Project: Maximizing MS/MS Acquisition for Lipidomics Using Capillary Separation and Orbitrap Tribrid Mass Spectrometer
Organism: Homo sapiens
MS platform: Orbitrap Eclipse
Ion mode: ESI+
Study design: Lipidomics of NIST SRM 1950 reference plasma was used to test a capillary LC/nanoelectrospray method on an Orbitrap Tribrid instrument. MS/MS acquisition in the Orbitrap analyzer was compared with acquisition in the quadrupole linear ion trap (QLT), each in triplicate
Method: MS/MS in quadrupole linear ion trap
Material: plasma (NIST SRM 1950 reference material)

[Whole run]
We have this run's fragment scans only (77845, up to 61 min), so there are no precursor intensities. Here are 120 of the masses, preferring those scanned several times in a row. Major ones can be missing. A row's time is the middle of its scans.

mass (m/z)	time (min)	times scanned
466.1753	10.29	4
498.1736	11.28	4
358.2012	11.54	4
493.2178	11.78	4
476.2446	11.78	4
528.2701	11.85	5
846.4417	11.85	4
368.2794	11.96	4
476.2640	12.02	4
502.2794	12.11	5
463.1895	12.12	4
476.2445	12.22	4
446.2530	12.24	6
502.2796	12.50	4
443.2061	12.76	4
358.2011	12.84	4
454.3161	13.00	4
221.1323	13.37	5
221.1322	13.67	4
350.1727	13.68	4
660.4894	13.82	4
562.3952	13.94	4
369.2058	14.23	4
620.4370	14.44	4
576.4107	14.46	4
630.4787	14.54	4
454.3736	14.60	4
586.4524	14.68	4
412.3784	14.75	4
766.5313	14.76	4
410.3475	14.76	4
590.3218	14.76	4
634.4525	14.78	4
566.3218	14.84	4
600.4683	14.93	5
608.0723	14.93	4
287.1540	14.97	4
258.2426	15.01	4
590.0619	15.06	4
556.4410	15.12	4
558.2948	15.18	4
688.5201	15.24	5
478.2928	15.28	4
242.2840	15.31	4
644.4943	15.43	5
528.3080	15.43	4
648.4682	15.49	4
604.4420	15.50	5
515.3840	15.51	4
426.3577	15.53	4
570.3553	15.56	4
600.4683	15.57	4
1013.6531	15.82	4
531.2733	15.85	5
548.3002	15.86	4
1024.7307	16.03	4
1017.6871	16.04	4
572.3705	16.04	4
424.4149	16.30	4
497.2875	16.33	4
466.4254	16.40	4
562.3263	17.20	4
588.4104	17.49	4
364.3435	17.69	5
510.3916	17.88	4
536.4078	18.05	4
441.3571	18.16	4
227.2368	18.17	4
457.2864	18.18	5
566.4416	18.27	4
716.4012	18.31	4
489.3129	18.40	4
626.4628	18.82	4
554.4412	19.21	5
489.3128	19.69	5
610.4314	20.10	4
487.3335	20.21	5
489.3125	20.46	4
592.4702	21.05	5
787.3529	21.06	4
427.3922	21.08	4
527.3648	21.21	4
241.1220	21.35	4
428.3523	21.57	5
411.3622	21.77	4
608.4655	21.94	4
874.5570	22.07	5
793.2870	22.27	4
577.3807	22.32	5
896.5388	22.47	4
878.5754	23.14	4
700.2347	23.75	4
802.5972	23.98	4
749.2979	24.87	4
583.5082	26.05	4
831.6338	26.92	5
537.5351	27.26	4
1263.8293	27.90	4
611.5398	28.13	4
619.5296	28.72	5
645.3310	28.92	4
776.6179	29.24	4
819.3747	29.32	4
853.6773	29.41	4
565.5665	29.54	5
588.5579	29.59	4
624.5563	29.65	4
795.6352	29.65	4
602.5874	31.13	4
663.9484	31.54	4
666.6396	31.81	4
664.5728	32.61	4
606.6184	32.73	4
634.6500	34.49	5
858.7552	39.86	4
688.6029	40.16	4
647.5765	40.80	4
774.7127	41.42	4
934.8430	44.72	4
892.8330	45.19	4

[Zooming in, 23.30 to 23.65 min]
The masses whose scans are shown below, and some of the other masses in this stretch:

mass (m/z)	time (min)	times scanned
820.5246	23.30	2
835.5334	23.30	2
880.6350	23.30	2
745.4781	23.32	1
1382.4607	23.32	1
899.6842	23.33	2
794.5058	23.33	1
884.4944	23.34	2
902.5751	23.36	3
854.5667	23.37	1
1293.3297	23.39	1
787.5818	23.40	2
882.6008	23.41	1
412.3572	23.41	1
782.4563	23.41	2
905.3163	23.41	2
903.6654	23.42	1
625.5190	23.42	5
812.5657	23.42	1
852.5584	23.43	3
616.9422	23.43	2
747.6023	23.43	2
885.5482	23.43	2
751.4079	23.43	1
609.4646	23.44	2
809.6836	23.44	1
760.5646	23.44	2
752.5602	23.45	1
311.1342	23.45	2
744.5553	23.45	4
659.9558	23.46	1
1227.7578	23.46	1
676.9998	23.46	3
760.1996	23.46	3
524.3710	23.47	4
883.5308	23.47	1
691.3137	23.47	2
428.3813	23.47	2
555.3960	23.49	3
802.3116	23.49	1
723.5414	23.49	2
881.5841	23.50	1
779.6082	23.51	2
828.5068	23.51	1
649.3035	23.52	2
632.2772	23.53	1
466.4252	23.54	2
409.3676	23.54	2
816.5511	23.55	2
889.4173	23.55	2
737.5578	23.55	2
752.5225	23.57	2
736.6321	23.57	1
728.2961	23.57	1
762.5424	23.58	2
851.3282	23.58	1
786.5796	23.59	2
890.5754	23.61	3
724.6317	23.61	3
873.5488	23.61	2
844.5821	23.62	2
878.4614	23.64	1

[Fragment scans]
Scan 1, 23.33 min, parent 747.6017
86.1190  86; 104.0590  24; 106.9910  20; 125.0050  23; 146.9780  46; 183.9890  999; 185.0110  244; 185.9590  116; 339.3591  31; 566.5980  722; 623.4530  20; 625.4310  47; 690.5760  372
Best ion formula, uncertain: C41H84N2O7P+. This scan alone may not settle the call.
Assigned peaks: m/z 690.5760 C39H81NO6P+ loss of C2H3NO; m/z 185.0110 C6H6N2O3P+

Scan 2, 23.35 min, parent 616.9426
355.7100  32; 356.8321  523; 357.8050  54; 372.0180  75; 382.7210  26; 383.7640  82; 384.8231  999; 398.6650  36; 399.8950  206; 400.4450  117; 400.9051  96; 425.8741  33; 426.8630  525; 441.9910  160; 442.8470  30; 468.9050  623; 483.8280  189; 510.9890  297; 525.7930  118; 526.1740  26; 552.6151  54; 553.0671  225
Likely inorganic or metal-containing ion.

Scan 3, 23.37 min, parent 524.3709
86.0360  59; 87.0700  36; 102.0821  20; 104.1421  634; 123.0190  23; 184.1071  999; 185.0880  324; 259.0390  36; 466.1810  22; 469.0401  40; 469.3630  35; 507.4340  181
Best ion formula, uncertain: C26H55NO7P+. This scan alone may not settle the call. Some main peaks are unassigned, so the spectrum may be mixed.

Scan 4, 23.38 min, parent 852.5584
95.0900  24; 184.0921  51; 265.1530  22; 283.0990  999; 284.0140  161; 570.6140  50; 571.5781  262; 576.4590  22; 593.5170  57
Best ion formula, uncertain: C43H83NO13P+. This scan alone may not settle the call.
Assigned peaks: m/z 571.5781 C40H75O+; m/z 283.0990 C20H13NO+•

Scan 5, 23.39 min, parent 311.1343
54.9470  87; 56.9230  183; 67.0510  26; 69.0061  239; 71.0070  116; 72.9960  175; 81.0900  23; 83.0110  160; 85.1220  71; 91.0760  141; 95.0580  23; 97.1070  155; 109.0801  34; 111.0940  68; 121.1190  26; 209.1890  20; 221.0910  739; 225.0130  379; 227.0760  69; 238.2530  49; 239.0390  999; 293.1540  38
Likely siloxane background ion. This scan alone may not settle the call.

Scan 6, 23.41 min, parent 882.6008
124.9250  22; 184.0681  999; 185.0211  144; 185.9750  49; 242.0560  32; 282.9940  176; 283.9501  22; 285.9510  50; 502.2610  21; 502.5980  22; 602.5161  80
Ion formula C52H85NO8P+; adduct and structure open. Some main peaks are unassigned, so the spectrum may be mixed.

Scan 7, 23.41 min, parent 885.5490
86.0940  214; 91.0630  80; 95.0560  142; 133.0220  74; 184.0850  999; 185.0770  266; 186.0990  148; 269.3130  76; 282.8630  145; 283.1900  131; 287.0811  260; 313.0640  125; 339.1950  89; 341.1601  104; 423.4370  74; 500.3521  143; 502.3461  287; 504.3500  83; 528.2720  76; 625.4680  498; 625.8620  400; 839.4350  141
Best ion formula, uncertain: C47H82O13P+. Another ion of the same compound would help confirm this.

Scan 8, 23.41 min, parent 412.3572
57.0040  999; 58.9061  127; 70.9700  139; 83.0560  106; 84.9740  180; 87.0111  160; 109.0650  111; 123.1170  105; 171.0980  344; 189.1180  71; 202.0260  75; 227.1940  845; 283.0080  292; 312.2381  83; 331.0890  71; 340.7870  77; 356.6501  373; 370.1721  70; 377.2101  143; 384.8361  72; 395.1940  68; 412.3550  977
Unknown.

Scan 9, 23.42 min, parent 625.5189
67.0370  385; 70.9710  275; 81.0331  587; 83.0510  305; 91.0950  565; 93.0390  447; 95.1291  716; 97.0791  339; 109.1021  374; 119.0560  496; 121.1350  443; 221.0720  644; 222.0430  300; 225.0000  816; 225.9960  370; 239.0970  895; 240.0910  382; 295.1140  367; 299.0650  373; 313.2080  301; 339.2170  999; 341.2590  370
Best ion formula, uncertain: C41H69O4+. This scan alone may not settle the call. Some main peaks are unassigned, so the spectrum may be mixed.

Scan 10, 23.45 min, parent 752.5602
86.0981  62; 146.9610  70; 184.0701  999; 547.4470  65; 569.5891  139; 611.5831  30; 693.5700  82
Best ion formula, uncertain: C43H79NO7P+.

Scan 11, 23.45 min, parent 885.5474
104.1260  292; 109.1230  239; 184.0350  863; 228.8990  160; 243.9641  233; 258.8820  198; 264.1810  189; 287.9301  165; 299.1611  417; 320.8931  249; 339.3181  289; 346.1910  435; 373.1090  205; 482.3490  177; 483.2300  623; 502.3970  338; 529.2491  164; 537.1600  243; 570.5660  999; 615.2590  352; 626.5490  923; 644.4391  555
Best ion formula, uncertain: C47H82O13P+. Another ion of the same compound would help confirm this.

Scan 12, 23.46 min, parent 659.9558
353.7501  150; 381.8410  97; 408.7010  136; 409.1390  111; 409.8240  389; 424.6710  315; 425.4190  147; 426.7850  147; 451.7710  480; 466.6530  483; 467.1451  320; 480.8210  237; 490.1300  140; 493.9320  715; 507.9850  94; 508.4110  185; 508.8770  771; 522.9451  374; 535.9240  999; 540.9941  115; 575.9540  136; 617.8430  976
Likely inorganic or metal-containing ion.

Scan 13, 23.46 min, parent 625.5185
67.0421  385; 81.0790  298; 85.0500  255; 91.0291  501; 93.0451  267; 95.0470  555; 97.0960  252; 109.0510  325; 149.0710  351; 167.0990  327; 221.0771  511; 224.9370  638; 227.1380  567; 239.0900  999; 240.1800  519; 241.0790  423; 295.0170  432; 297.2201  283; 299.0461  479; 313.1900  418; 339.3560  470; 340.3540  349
Best ion formula, uncertain: C41H69O4+. This scan alone may not settle the call. Some main peaks are unassigned, so the spectrum may be mixed.

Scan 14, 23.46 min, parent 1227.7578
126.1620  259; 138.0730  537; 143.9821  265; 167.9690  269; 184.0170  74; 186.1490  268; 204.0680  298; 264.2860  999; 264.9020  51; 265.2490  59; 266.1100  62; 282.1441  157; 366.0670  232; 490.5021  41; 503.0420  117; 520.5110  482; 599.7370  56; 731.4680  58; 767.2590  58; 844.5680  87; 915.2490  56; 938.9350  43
Best ion formula, uncertain: C60H111N2O23+. Some main peaks are unassigned, so the spectrum may be mixed.

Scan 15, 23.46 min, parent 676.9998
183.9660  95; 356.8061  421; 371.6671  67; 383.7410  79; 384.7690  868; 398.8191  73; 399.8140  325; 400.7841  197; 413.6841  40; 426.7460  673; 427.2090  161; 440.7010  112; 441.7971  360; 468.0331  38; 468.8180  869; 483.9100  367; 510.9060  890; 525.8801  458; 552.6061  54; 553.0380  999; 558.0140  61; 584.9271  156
Likely inorganic or metal-containing ion.

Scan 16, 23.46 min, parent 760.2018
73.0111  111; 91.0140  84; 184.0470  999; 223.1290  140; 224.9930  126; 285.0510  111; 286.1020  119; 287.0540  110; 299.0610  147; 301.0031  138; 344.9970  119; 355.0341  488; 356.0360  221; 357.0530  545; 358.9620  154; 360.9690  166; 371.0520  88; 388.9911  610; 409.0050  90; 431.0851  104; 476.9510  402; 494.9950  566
Likely siloxane background ion. This scan alone may not settle the call.

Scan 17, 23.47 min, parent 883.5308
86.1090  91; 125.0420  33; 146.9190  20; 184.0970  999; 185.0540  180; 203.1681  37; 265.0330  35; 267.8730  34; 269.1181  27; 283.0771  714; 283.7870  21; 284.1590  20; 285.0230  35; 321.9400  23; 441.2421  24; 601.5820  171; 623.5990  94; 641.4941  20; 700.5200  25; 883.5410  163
Best ion formula, uncertain: C45H81NaO13P+. Another ion of the same compound would help confirm this.

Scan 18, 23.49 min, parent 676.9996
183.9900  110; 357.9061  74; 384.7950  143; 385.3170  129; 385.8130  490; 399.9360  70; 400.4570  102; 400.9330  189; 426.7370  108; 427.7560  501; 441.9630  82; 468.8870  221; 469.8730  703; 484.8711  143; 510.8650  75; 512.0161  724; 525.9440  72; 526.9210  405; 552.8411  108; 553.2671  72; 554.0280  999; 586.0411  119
Likely inorganic or metal-containing ion.

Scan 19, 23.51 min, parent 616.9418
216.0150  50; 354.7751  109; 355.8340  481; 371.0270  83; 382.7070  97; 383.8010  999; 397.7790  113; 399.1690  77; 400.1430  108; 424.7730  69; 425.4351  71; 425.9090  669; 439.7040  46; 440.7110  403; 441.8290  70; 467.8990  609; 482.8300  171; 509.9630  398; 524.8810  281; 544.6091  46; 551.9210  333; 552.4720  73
Likely inorganic or metal-containing ion.

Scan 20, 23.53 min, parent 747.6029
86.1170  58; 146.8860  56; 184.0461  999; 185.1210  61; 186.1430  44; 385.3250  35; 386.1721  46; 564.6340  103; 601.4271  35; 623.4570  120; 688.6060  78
Best ion formula, uncertain: C41H84N2O7P+. This scan alone may not settle the call.

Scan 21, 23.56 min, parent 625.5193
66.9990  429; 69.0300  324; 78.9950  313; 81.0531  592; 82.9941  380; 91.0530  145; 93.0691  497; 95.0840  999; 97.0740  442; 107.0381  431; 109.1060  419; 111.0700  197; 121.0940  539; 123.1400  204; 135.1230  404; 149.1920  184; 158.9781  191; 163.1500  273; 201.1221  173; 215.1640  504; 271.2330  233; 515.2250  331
Best ion formula, uncertain: C41H69O4+. Some main peaks are unassigned, so the spectrum may be mixed.

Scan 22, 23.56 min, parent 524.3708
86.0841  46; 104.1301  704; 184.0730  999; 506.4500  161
Ion formula C26H55NO7P+; adduct and structure open. Class: Glycerophospholipids.
Assigned peaks: m/z 184.0730 C5H15NO4P+

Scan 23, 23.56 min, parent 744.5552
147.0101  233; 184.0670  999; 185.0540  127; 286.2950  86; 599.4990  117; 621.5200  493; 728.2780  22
Best ion formula, uncertain: C41H79NO8P+. This scan alone may not settle the call. Some main peaks are unassigned, so the spectrum may be mixed.

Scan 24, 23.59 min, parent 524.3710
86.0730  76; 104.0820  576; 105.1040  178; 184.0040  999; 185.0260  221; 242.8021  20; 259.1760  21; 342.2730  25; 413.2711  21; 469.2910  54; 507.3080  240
Ion formula C26H55NO7P+; adduct and structure open. This scan alone may not settle the call.

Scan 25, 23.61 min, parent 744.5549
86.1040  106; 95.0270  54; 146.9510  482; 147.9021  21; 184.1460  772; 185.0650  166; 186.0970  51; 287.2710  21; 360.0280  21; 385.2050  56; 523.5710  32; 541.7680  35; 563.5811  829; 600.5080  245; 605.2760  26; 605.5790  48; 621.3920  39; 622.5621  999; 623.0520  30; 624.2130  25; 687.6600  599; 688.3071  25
Ion formula C41H79NO8P+; adduct and structure open. This scan alone may not settle the call.

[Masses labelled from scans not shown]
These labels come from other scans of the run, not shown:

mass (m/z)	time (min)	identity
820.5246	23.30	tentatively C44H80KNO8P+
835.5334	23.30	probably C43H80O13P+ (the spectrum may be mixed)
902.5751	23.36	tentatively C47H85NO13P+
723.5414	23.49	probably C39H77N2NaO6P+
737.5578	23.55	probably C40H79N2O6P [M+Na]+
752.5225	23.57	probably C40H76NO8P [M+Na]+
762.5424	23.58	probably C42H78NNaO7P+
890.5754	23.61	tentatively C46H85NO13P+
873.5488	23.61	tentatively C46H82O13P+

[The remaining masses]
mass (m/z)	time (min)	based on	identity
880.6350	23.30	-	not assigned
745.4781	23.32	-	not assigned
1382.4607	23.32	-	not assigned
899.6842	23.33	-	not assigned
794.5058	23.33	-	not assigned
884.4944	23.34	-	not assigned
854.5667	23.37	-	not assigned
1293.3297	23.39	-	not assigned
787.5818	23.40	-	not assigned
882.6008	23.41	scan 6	probably C52H85NO8P+ (the spectrum may be mixed)
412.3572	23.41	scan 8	not assigned
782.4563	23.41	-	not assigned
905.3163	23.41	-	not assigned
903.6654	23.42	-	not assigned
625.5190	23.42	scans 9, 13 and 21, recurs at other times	tentatively C41H69O4+ (the spectrum may be mixed) (perhaps background, or a peak's tail)
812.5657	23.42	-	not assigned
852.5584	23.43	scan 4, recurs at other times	tentatively C43H83NO13P+ (perhaps background, or a peak's tail)
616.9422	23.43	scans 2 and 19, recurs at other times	probably an inorganic or metal-containing ion (perhaps background, or a peak's tail)
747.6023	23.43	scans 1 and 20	tentatively C41H84N2O7P+
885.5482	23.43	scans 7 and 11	tentatively C47H82O13P+
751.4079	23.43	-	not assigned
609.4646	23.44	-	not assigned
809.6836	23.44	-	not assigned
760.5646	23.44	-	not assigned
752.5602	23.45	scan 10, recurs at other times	tentatively C43H79NO7P+ (perhaps background, or a peak's tail)
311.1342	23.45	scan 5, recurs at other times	probably a siloxane background ion (perhaps background, or a peak's tail)
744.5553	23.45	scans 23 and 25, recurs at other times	tentatively C41H79NO8P+ (the spectrum may be mixed) (perhaps background, or a peak's tail)
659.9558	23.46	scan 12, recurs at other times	probably an inorganic or metal-containing ion (perhaps background, or a peak's tail)
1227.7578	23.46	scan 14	tentatively C60H111N2O23+ (the spectrum may be mixed)
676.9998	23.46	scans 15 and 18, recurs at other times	probably an inorganic or metal-containing ion (perhaps background, or a peak's tail)
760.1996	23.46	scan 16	probably a siloxane background ion
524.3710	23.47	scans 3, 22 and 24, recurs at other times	tentatively C26H55NO7P+ (the spectrum may be mixed) (perhaps background, or a peak's tail)
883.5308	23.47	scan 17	tentatively C45H81NaO13P+
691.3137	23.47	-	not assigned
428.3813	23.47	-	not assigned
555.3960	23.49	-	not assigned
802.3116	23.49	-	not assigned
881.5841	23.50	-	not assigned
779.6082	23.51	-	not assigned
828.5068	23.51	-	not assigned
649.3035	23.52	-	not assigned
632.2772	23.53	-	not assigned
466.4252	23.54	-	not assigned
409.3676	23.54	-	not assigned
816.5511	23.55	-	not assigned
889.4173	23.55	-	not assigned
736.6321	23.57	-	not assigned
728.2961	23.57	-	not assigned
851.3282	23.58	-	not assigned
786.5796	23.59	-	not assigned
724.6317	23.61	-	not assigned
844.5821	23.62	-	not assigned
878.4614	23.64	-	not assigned